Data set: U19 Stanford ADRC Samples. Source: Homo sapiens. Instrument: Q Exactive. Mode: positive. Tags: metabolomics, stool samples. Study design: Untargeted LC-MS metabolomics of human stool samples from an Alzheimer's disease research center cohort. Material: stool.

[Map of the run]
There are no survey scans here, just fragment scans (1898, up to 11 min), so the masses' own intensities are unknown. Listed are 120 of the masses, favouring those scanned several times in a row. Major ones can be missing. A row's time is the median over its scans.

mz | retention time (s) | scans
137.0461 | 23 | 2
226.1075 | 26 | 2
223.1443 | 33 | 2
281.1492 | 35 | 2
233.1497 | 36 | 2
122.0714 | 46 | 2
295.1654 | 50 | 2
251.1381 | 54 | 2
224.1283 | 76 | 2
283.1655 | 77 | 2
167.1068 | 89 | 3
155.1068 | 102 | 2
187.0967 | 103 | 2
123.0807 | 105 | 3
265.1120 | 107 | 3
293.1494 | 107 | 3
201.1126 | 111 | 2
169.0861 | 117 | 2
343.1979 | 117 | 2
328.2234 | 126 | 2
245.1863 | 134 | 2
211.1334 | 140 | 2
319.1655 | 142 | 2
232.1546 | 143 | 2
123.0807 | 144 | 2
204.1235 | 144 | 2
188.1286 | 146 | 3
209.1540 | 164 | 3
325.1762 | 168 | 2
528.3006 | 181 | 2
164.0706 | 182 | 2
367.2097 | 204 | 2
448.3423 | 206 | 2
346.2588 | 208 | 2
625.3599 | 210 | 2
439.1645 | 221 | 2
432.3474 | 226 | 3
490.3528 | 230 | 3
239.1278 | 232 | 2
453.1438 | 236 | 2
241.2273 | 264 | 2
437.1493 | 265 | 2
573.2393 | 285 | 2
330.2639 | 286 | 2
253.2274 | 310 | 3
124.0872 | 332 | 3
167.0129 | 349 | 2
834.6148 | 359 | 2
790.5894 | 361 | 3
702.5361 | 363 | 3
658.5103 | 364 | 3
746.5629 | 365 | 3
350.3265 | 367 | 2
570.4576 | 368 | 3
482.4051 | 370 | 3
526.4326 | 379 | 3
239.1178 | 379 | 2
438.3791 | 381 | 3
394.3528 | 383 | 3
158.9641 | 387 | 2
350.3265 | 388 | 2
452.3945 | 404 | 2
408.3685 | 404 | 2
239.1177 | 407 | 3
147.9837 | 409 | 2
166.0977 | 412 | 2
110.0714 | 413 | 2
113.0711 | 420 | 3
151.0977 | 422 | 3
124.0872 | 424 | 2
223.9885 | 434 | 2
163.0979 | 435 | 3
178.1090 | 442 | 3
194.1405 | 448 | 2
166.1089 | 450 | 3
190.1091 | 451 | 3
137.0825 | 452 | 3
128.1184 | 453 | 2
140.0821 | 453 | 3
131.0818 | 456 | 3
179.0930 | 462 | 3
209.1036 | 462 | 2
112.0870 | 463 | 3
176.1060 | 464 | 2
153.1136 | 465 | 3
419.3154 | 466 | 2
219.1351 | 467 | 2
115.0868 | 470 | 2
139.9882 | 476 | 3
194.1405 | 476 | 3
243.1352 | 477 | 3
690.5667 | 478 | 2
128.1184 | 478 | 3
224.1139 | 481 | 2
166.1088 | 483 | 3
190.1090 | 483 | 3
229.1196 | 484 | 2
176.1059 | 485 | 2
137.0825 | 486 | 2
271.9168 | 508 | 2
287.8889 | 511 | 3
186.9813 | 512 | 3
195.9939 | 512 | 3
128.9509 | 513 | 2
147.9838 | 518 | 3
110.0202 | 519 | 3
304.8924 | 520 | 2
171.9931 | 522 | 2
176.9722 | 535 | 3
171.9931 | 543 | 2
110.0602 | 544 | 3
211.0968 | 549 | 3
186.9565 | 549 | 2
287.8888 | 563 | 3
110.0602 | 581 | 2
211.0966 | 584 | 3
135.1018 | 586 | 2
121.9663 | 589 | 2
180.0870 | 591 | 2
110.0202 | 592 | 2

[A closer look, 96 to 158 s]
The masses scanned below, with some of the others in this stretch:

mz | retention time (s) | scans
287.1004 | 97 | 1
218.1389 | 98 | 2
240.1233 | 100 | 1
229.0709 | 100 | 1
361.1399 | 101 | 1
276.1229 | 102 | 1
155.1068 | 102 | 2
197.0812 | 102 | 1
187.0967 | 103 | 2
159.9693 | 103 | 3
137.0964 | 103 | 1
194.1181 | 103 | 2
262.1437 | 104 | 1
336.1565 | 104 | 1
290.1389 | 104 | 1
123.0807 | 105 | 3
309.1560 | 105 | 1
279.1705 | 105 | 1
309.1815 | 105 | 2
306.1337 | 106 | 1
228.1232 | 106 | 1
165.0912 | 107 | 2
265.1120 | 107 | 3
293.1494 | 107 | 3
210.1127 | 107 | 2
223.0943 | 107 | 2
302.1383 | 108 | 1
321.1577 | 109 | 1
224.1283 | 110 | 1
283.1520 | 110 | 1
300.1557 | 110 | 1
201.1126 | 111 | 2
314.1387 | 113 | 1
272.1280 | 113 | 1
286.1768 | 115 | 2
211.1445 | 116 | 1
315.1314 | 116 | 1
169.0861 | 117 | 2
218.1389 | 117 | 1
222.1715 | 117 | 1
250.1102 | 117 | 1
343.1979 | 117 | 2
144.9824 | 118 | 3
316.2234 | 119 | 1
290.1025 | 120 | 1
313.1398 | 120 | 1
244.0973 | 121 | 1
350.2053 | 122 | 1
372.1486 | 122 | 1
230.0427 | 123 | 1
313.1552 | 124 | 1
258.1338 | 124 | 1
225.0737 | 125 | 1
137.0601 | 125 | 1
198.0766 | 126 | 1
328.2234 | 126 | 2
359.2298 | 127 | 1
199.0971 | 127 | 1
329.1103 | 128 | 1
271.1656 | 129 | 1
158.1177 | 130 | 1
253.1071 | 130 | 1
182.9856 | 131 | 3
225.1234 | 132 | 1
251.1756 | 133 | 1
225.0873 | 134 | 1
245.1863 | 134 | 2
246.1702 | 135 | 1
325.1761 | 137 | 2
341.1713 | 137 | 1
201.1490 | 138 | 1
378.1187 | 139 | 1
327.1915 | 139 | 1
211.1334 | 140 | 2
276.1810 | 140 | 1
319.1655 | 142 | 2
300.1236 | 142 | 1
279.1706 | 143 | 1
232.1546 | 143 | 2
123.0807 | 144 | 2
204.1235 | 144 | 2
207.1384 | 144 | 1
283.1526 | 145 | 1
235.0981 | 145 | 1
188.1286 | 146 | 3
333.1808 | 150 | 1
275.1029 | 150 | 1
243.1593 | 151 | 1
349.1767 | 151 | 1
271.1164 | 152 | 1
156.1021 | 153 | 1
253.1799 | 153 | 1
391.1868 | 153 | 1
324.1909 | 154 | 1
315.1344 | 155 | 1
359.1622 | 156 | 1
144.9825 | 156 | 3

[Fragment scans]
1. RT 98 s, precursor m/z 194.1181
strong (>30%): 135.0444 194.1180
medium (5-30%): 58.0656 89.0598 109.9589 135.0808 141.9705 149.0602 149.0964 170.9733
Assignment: Ion C11H16NO2+, likely [M+H]+ of C11H15NO2; structure open. Estimated probability 0.83.
Fragment ions:
  58.0656 C3H8N+ (loss of C8H8O2)
  135.0444 C8H7O2+ (loss of C3H9N)
  135.0808 C9H11O+ (loss of C2H5NO)
  149.0602 C9H9O2+ (loss of C2H7N)
  149.0964 C10H13O+ (loss of CH3NO)
  194.1180 precursor

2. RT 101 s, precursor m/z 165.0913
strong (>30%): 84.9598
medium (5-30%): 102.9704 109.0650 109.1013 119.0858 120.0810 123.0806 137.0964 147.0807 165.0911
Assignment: Precursor loses CO to 137.0964. By mass alone: 137.0964 C9H13O+, 123.0806 C8H11O+, 120.0810 C8H10N+, 119.0858 C9H11+, 109.1013 C8H13+, 109.0650 C7H9O+. Possible markers: 120.0810 (phenylalanine immonium).

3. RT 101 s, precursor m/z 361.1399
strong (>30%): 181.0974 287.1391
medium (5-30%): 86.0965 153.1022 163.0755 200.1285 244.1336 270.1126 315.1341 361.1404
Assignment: Ion C18H21N2O6+, likely [M+H]+ of C18H20N2O6; structure open. Estimated probability 0.87.
Fragment ions:
  86.0965 C5H12N+
  153.1022 C8H13N2O+
  163.0755 C10H11O2+ (loss of C8H10N2O4)
  181.0974 C9H13N2O2+ (loss of C9H8O4)
  244.1336 C15H18NO2+ (loss of C3H3NO4)
  270.1126 C16H16NO3+ (loss of C2H5NO3)
  287.1391 C16H19N2O3+ (loss of C2H2O3)
  315.1341 C17H19N2O4+ (loss of CH2O2)
  361.1404 precursor

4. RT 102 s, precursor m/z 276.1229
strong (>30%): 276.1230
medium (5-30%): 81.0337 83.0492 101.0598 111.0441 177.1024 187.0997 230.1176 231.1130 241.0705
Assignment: Ion C15H18NO4+, likely [M+H]+ of C15H17NO4; structure open. Estimated probability 0.80.
Fragment ions:
  81.0337 C5H5O+ (loss of C10H13NO3)
  83.0492 C5H7O+ (loss of C10H11NO3)
  101.0598 C5H9O2+ (loss of C10H9NO2)
  111.0441 C6H7O2+ (loss of C9H11NO2)
  187.0997 C12H13NO+•
  230.1176 C14H16NO2+ (loss of CH2O2)
  276.1230 precursor

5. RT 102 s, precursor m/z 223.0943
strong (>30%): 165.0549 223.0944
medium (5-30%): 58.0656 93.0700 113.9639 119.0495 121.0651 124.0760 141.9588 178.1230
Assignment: Ion C10H16NaO4+, likely [M+Na]+ of C10H16O4; structure open.

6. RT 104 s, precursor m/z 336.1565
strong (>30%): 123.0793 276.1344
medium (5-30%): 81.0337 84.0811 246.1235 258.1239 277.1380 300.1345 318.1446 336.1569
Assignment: Ion C16H22N3O5+, likely [M+H]+ of C16H21N3O5; structure open. This scan alone may not settle the call. Estimated probability 0.86.
Fragment ions:
  81.0337 C5H5O+
  84.0811 C5H10N+
  123.0793 C6H9N3+•
  246.1235 C13H16N3O2+ (loss of C3H6O3)
  258.1239 C14H16N3O2+ (loss of C2H6O3)
  276.1344 C14H18N3O3+ (loss of C2H4O2)
  300.1345 C16H18N3O3+ (loss of 2 H2O)
  318.1446 C16H20N3O4+ (loss of H2O)
  336.1569 precursor

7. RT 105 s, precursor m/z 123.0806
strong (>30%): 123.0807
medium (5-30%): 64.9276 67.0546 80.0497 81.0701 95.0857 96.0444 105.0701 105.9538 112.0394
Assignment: Composition C8H11O+; not identified further. Possibly formed in the source.

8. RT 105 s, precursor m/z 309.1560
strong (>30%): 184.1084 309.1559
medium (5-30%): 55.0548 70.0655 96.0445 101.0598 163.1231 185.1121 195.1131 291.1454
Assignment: Ion formula probably C14H21N4O4+. Estimated probability 0.66.
Chance of each structure for C14H20N4O4 [M+H]+:
  O=C1NCC(=O)N2CCCC2C(=O)NCC(=O)N2CCCC12, p=0.34
  O=C1CNC(=O)C2CCCN2C(=O)C2CCCN2C(=O)CN1 (in silico), p=0.06
  not listed, p=0.60
Fragment ions:
  55.0548 C4H7+
  70.0655 C4H8N+
  96.0445 C5H6NO+
  101.0598 C5H9O2+
  163.1231 C10H15N2+ (loss of C4H6N2O4)
  184.1084 C8H14N3O2+ (loss of C6H7NO2)
  195.1131 C10H15N2O2+ (loss of C4H6N2O2)
  291.1454 C14H19N4O3+ (loss of H2O)
  309.1559 precursor

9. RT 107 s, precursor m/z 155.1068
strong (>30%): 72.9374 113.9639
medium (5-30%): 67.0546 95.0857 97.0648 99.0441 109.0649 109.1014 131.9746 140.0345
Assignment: Precursor loses CH2O2 to 109.1014, C2H6O to 109.0649, C4H8 to 99.0441, C2H4O2 to 95.0857. By mass alone: 109.1014 C8H13+, 109.0649 C7H9O+, 99.0441 C5H7O2+, 97.0648 C6H9O+, 95.0857 C7H11+, 67.0546 C5H7+.

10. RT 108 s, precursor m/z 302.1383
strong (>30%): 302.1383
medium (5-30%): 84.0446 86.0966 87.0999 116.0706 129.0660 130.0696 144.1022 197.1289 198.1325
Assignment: By mass alone: 144.1022 C7H14NO2+, 129.0660 C5H9N2O2+, 116.0706 C5H10NO2+, 86.0966 C5H12N+, 84.0446 C4H6NO+. Possible markers: 86.0966 (leucine or isoleucine immonium), 84.0446 (glutamate or glutamine fragment).

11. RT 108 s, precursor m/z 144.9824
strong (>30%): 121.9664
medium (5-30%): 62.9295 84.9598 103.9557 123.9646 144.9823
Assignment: Reads as inorganic or metal-containing ion. Estimated probability 0.80.

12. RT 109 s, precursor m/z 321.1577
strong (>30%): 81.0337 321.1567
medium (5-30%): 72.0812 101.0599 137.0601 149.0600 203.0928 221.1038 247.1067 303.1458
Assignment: Ion formula probably C18H22N2NaO2+. Estimated probability 0.60.
Fragment ions:
  72.0812 C4H10N+
  81.0337 C5H5O+
  101.0599 C5H9O2+
  137.0601 C8H9O2+ (loss of C10H13N2Na)
  149.0600 C9H9O2+ (loss of C9H13N2Na)
  203.0928 C10H14NNaO2+•
  321.1567 precursor

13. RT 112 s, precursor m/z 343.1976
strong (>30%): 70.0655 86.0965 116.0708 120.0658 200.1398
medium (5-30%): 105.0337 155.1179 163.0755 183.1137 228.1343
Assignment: Ion C15H27N4O5+, likely [M+H]+ of C15H26N4O5; structure open. Estimated probability 0.94. Likely class: Carboxylic acids and derivatives.
Chance of each structure for C15H26N4O5 [M+H]+:
  Asn-Ile-Pro, CCC(C)C(NC(=O)C(N)CC(N)=O)C(=O)N1CCCC1C(=O)O, p=0.27
  Asn-Leu-Pro, CC(C)CC(NC(=O)C(N)CC(N)=O)C(=O)N1CCCC1C(=O)O, p=0.09
  not listed, p=0.64
Fragment ions:
  70.0655 C4H8N+
  86.0965 C5H12N+
  105.0337 C7H5O+
  116.0708 C5H10NO2+
  120.0658 C4H10NO3+
  155.1179 C8H15N2O+ (loss of C7H12N2O4)
  163.0755 C10H11O2+ (loss of C5H16N4O3)
  183.1137 C9H15N2O2+ (loss of C6H12N2O3)
  200.1398 C9H18N3O2+ (loss of C6H9NO3)
  228.1343 C10H18N3O3+ (loss of C5H9NO2)

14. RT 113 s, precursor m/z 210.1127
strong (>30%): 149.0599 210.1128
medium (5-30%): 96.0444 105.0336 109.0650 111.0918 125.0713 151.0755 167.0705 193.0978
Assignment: Ion C11H16NO3+, likely [M+H]+ of C11H15NO3; structure open. Estimated probability 0.72.
Fragment ions:
  96.0444 C5H6NO+ (loss of C6H10O2)
  105.0336 C7H5O+ (loss of C4H11NO2)
  109.0650 C7H9O+ (loss of C4H7NO2)
  149.0599 C9H9O2+ (loss of C2H7NO)
  151.0755 C9H11O2+ (loss of C2H5NO)
  167.0705 C9H11O3+ (loss of C2H5N)
  210.1128 precursor

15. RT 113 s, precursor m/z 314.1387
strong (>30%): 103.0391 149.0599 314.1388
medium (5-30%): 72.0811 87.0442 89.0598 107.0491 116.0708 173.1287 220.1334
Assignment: Composition C18H20NO4+; not identified further. Estimated probability 0.90.
Fragment ions:
  72.0811 C4H10N+
  87.0442 C4H7O2+
  103.0391 C4H7O3+
  107.0491 C7H7O+
  116.0708 C5H10NO2+ (loss of C13H10O2)
  149.0599 C9H9O2+ (loss of C9H11NO2)
  314.1388 precursor

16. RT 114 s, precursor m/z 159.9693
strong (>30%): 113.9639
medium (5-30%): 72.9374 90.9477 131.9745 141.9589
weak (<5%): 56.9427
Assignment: Reads as inorganic or metal-containing ion. Estimated probability 0.80.

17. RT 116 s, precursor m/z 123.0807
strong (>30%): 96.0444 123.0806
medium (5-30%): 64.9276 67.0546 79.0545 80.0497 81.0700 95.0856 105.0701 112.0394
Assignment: Composition C8H11O+; not identified further. Possibly formed in the source.

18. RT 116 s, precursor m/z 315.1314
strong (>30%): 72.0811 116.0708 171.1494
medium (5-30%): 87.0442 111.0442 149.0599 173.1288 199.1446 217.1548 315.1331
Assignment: Ion formula probably C15H20N2NaO4+. This ion alone may not settle the call. Estimated probability 0.80.
Fragment ions:
  72.0811 C4H10N+
  87.0442 C4H7O2+
  111.0442 C6H7O2+
  116.0708 C5H10NO2+ (loss of C10H10NNaO2)
  149.0599 C9H9O2+ (loss of C6H11N2NaO2)
  173.1288 C8H17N2O2+ (loss of C7H3NaO2)
  315.1331 precursor

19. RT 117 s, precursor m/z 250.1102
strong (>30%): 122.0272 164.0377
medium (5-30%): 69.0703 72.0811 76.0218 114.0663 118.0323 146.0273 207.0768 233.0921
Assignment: Ion C10H20NO4S+, likely [M+H]+ of C10H19NO4S; structure open. Estimated probability 0.94. Likely class: Carboxylic acids and derivatives.
Chance of each structure for C10H19NO4S [M+H]+:
  N-acetylfelinine*, CC(=O)NC(CSC(C)(C)CCO)C(=O)O, p=0.17
  CC(=O)NC(CSCCC(C)(C)O)C(=O)O, p=0.04
  not listed, p=0.79
Fragment ions:
  69.0703 C5H9+ (loss of C5H11NO4S)
  72.0811 C4H10N+ (loss of C6H10O4S)
  76.0218 C2H6NS+ (loss of C8H14O4)
  118.0323 C4H8NOS+ (loss of C6H12O3)
  122.0272 C3H8NO2S+ (loss of C7H12O2)
  146.0273 C5H8NO2S+ (loss of C5H12O2)
  164.0377 C5H10NO3S+ (loss of C5H10O)

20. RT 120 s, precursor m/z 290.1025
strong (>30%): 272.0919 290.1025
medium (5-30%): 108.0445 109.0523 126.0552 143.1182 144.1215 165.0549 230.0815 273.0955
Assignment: Composition C15H16NO5+; not identified further. Estimated probability 0.97.
Fragment ions:
  108.0445 C6H6NO+ (loss of C9H10O4)
  109.0523 C6H7NO+•
  126.0552 C6H8NO2+ (loss of C9H8O3)
  165.0549 C9H9O3+ (loss of C6H7NO2)
  230.0815 C13H12NO3+ (loss of C2H4O2)
  272.0919 C15H14NO4+ (loss of H2O)
  290.1025 precursor

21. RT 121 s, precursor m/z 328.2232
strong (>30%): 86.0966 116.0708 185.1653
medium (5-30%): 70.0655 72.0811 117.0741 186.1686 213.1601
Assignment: Ion C16H30N3O4+, likely [M+H]+ of C16H29N3O4; structure open. Estimated probability 0.99. Likely class: Carboxylic acids and derivatives.
Chance of each structure for C16H29N3O4 [M+H]+:
  Ile-Val-Pro, CCC(C)C(N)C(=O)NC(C(=O)N1CCCC1C(=O)O)C(C)C, p=0.10
  Val-Ile-Pro, CCC(C)C(NC(=O)C(N)C(C)C)C(=O)N1CCCC1C(=O)O, p=0.08
  Leu-Val-Pro, CC(C)CC(N)C(=O)NC(C(=O)N1CCCC1C(=O)O)C(C)C, p=0.06
  Val-Leu-Pro, CC(C)CC(NC(=O)C(N)C(C)C)C(=O)N1CCCC1C(=O)O, p=0.04
  not listed, p=0.72
Fragment ions:
  70.0655 C4H8N+
  72.0811 C4H10N+
  86.0966 C5H12N+
  116.0708 C5H10NO2+
  185.1653 C10H21N2O+ (loss of C6H9NO3)
  213.1601 C11H21N2O2+ (loss of C5H9NO2)

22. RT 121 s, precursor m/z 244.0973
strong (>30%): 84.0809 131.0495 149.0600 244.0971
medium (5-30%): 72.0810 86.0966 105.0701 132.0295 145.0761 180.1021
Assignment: Ion formula probably C14H14NO3+. Estimated probability 0.81.
Fragment ions:
  105.0701 C8H9+ (loss of C6H5NO3)
  131.0495 C9H7O+ (loss of C5H7NO2)
  149.0600 C9H9O2+ (loss of C5H5NO)
  244.0971 precursor

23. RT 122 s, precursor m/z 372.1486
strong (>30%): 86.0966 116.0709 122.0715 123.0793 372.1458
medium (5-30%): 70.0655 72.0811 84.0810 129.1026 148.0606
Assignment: By mass alone: 148.0606 C5H10NO4+, 129.1026 C6H13N2O+, 122.0715 C6H8N3+, 116.0709 C5H10NO2+, 86.0966 C5H12N+, 84.0810 C5H10N+, 72.0811 C4H10N+, 70.0655 C4H8N+. Possible markers: 86.0966 (leucine or isoleucine immonium), 84.0810 (lysine or pipecolate immonium), 70.0655 (proline immonium).

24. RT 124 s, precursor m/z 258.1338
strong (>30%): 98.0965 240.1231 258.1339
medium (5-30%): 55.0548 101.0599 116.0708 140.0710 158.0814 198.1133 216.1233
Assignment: Composition C12H20NO5+; not identified further. Estimated probability 0.98.
Fragment ions:
  55.0548 C4H7+
  98.0965 C6H12N+ (loss of C6H8O5)
  101.0599 C5H9O2+ (loss of C7H11NO3)
  116.0708 C5H10NO2+ (loss of C7H10O3)
  140.0710 C7H10NO2+ (loss of C5H10O3)
  158.0814 C7H12NO3+ (loss of C5H8O2)
  198.1133 C10H16NO3+ (loss of C2H4O2)
  216.1233 C10H18NO4+ (loss of C2H2O)
  240.1231 C12H18NO4+ (loss of H2O)
  258.1339 precursor

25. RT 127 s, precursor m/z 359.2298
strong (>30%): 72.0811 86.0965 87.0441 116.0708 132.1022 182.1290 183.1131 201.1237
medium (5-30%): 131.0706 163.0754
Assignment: Ion C16H31N4O5+, likely [M+H]+ of C16H30N4O5; structure open. Estimated probability 0.98.
Fragment ions:
  72.0811 C4H10N+
  86.0965 C5H12N+
  87.0441 C4H7O2+
  116.0708 C5H10NO2+
  131.0706 C6H11O3+
  132.1022 C6H14NO2+
  163.0754 C10H11O2+
  182.1290 C9H16N3O+ (loss of C7H15NO4)
  183.1131 C9H15N2O2+ (loss of C7H16N2O3)
  201.1237 C9H17N2O3+ (loss of C7H14N2O2)

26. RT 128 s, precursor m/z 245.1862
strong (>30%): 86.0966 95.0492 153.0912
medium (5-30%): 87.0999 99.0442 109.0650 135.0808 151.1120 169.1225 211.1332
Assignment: Composition C12H25N2O3+; not identified further. Estimated probability 1.00. Likely class: Carboxylic acids and derivatives. Possibly formed in the source.
Fragment ions:
  86.0966 C5H12N+ (loss of C7H13NO3)
  95.0492 C6H7O+
  99.0442 C5H7O2+ (loss of C7H18N2O)
  109.0650 C7H9O+
  135.0808 C9H11O+
  151.1120 C10H15O+
  153.0912 C9H13O2+
  169.1225 C10H17O2+ (loss of C2H8N2O)

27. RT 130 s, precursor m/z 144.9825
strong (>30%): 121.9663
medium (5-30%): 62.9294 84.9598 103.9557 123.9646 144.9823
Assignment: Reads as inorganic or metal-containing ion. Estimated probability 0.80.

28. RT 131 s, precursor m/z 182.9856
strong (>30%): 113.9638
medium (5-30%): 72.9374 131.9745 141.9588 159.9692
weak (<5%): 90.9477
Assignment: Reads as inorganic or metal-containing ion. Estimated probability 0.80.

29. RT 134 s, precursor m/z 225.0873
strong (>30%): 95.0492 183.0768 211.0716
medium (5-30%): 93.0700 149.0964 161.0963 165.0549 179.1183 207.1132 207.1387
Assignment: Ion formula probably C10H13N2O4+. Estimated probability 0.67.
Fragment ions:
  93.0700 C7H9+ (loss of C3H4N2O4)
  95.0492 C6H7O+ (loss of C4H6N2O3)
  165.0549 C9H9O3+ (loss of CH4N2O)
  183.0768 C8H11N2O3+ (loss of C2H2O)
  211.0716 C9H11N2O4+ (loss of CH2)

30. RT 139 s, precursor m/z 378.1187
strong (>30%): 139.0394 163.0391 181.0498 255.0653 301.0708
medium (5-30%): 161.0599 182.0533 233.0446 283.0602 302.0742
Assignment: Composition C18H20NO8+; not identified further. Estimated probability 0.98.
Fragment ions:
  139.0394 C7H7O3+
  161.0599 C10H9O2+
  163.0391 C9H7O3+
  181.0498 C9H9O4+ (loss of C9H11NO4)
  233.0446 C12H9O5+ (loss of C6H11NO3)
  255.0653 C15H11O4+ (loss of C3H9NO4)
  283.0602 C16H11O5+
  301.0708 C16H13O6+ (loss of C2H7NO2)

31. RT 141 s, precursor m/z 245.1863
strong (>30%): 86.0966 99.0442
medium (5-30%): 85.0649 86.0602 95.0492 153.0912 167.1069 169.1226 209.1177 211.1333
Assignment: Ion C12H25N2O3+, likely [M+H]+ of C12H24N2O3; structure open. Estimated probability 0.93. Likely class: Carboxylic acids and derivatives.
Chance of each structure for C12H24N2O3 [M+H]+:
  H-Leu-Ile-OH, CCC(C)C(NC(=O)C(N)CC(C)C)C(=O)O, p=0.06
  Leucylleucine, CC(C)CC(N)C(=O)NC(CC(C)C)C(=O)O, p=0.05
  not listed, p=0.89
Fragment ions:
  85.0649 C5H9O+ (loss of C7H16N2O2)
  86.0602 C4H8NO+ (loss of C8H17NO2)
  86.0966 C5H12N+ (loss of C7H13NO3)
  95.0492 C6H7O+
  99.0442 C5H7O2+ (loss of C7H18N2O)
  153.0912 C9H13O2+
  167.1069 C10H15O2+
  169.1226 C10H17O2+ (loss of C2H8N2O)

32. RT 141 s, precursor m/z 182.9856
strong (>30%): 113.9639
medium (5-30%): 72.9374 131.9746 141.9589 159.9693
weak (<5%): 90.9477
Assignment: Reads as inorganic or metal-containing ion. Estimated probability 0.80.

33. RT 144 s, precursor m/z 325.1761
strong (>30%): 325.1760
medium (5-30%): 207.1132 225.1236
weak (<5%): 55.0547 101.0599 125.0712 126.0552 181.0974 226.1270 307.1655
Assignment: Ion formula probably C16H25N2O5+. This scan alone may not settle the call. Estimated probability 0.81.
Fragment ions:
  55.0547 C4H7+
  101.0599 C5H9O2+
  125.0712 C6H9N2O+
  126.0552 C6H8NO2+ (loss of C10H17NO3)
  181.0974 C9H13N2O2+ (loss of C7H12O3)
  207.1132 C11H15N2O2+ (loss of C5H10O3)
  225.1236 C11H17N2O3+ (loss of C5H8O2)
  307.1655 C16H23N2O4+ (loss of H2O)
  325.1760 precursor

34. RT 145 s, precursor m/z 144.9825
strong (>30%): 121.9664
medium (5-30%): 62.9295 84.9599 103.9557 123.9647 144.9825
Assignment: Reads as inorganic or metal-containing ion. Estimated probability 0.80.

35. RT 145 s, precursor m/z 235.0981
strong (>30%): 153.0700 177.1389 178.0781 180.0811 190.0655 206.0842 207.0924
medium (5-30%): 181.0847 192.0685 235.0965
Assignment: Ion C14H11N4+, likely [M+H]+ of C14H10N4; structure open.

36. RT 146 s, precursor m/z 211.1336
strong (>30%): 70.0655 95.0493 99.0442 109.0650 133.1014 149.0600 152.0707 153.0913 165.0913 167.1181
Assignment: Precursor loses C2H6O to 165.0913. By mass alone: 167.1181 C9H15N2O+, 152.0707 C8H10NO2+, 133.1014 C10H13+, 109.0650 C7H9O+, 99.0442 C5H7O2+, 95.0493 C6H7O+.

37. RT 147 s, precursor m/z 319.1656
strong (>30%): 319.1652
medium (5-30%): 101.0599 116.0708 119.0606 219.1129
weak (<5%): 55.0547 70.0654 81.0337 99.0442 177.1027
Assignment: Ion formula probably C17H23N2O4+. The call may need more than this one scan. Estimated probability 0.67.
Fragment ions:
  55.0547 C4H7+
  70.0654 C4H8N+
  81.0337 C5H5O+
  99.0442 C5H7O2+
  101.0599 C5H9O2+
  116.0708 C5H10NO2+
  119.0606 C7H7N2+
  177.1027 C10H13N2O+ (loss of C7H10O3)
  219.1129 C12H15N2O2+ (loss of C5H8O2)
  319.1652 precursor

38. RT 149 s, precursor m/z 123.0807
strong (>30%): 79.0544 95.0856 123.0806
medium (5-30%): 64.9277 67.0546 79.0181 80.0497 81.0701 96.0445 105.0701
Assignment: Ion C8H11O+, likely [M+H]+ of C8H10O; structure open. Estimated probability 0.80.
Fragment ions:
  67.0546 C5H7+ (loss of C3H4O)
  79.0181 C5H3O+ (loss of C3H8)
  79.0544 C6H7+ (loss of C2H4O)
  81.0701 C6H9+ (loss of C2H2O)
  95.0856 C7H11+ (loss of CO)
  105.0701 C8H9+ (loss of H2O)
  123.0806 precursor

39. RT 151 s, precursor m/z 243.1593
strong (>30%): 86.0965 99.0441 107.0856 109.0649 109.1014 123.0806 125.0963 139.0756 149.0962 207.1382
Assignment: Precursor loses 2 H2O to 207.1382. By mass alone: 125.0963 C8H13O+, 123.0806 C8H11O+, 109.1014 C8H13+, 109.0649 C7H9O+, 107.0856 C8H11+, 99.0441 C5H7O2+, 86.0965 C5H12N+. Possible markers: 86.0965 (leucine or isoleucine immonium).

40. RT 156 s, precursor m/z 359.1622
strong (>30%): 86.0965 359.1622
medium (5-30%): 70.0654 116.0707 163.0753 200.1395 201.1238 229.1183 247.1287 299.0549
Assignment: By mass alone: 116.0707 C5H10NO2+, 86.0965 C5H12N+, 70.0654 C4H8N+. Possible markers: 86.0965 (leucine or isoleucine immonium), 70.0654 (proline immonium).

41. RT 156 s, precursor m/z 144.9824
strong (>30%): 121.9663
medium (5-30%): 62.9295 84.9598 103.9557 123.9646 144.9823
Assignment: Reads as inorganic or metal-containing ion. Estimated probability 0.80.

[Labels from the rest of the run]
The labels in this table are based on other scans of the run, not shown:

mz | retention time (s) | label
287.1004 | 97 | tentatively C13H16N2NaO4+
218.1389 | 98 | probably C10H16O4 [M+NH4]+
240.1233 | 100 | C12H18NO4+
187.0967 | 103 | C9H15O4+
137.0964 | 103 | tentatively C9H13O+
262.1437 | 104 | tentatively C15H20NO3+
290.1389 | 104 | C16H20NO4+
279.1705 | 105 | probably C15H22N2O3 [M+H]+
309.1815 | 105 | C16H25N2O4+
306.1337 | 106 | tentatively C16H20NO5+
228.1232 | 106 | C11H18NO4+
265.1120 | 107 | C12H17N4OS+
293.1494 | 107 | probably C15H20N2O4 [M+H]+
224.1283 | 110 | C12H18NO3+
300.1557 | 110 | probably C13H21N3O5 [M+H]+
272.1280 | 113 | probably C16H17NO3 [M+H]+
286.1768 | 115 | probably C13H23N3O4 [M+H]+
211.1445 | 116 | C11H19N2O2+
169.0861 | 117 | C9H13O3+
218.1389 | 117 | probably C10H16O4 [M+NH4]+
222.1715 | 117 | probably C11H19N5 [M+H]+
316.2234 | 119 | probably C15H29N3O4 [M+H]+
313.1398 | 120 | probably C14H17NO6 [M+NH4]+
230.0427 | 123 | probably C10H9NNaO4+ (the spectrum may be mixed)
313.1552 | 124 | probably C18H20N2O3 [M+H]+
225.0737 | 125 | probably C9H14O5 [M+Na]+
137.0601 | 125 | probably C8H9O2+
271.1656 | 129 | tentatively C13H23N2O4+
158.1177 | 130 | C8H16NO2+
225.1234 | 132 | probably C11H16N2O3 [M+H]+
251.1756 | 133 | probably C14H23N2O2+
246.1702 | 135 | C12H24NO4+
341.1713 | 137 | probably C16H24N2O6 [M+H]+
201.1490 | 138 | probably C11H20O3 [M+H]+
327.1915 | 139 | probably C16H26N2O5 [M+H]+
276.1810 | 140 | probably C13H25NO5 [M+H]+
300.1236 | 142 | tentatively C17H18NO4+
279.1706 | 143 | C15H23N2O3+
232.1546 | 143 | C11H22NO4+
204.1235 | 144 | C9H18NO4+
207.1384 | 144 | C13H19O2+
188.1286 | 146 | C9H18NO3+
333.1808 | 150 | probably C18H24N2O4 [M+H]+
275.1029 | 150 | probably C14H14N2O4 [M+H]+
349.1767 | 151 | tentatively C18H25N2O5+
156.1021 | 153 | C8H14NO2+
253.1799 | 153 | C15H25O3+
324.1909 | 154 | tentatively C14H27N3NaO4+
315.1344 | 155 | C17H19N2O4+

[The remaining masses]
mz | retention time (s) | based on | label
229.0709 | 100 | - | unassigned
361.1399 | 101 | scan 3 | probably C18H20N2O6 [M+H]+
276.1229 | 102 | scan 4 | probably C15H17NO4 [M+H]+
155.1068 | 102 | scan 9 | unassigned
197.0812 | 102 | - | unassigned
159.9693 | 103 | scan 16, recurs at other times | probably an inorganic or metal-containing ion (perhaps background, or a peak's tail)
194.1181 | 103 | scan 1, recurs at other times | probably C11H15NO2 [M+H]+ (perhaps background, or a peak's tail)
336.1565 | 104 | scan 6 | probably C16H21N3O5 [M+H]+
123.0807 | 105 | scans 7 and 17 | probably C8H11O+
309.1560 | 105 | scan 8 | tentatively C14H21N4O4+
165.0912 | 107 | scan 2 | unassigned
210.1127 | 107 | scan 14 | probably C11H15NO3 [M+H]+
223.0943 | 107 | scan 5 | probably C10H16O4 [M+Na]+
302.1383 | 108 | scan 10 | unassigned
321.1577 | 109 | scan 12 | tentatively C18H22N2NaO2+
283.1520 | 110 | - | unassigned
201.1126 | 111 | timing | probably [M+H]+ of the molecule that gives 223.0943 (C10H16O4)
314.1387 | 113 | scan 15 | C18H20NO4+
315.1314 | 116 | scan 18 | tentatively C15H20N2NaO4+
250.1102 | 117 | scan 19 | probably C10H19NO4S [M+H]+
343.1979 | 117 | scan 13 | probably C15H26N4O5 [M+H]+
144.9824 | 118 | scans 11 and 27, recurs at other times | probably an inorganic or metal-containing ion (perhaps background, or a peak's tail)
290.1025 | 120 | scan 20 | C15H16NO5+
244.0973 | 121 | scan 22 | tentatively C14H14NO3+
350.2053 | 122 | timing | probably [M+Na]+ of the molecule that gives 328.2234 (C16H29N3O4)
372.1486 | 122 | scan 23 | unassigned
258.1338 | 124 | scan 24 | C12H20NO5+
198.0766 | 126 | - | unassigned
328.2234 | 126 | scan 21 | probably C16H29N3O4 [M+H]+
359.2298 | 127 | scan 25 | probably C16H30N4O5 [M+H]+
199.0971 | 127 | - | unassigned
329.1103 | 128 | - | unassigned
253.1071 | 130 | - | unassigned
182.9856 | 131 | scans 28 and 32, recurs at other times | probably an inorganic or metal-containing ion (perhaps background, or a peak's tail)
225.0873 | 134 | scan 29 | tentatively C10H13N2O4+
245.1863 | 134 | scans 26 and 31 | probably C12H24N2O3 [M+H]+
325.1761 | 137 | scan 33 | tentatively C16H25N2O5+
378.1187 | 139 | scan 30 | C18H20NO8+
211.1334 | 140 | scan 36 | unassigned
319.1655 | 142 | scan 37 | tentatively C17H23N2O4+
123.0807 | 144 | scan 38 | probably C8H10O [M+H]+
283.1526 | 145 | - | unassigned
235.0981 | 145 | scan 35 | probably C14H10N4 [M+H]+
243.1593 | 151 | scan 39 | unassigned
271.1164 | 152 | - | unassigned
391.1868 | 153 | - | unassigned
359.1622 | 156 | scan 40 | unassigned
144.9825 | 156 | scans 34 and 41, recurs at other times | probably an inorganic or metal-containing ion (perhaps background, or a peak's tail)

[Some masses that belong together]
- At 107 s, 2 masses probably come from one molecule, C10H16O4: 223.0943 [M+Na]+ and 201.1126 [M+H]+.
- At 126 s, 2 masses probably come from one molecule, C16H29N3O4: 328.2234 [M+H]+ and 350.2053 [M+Na]+.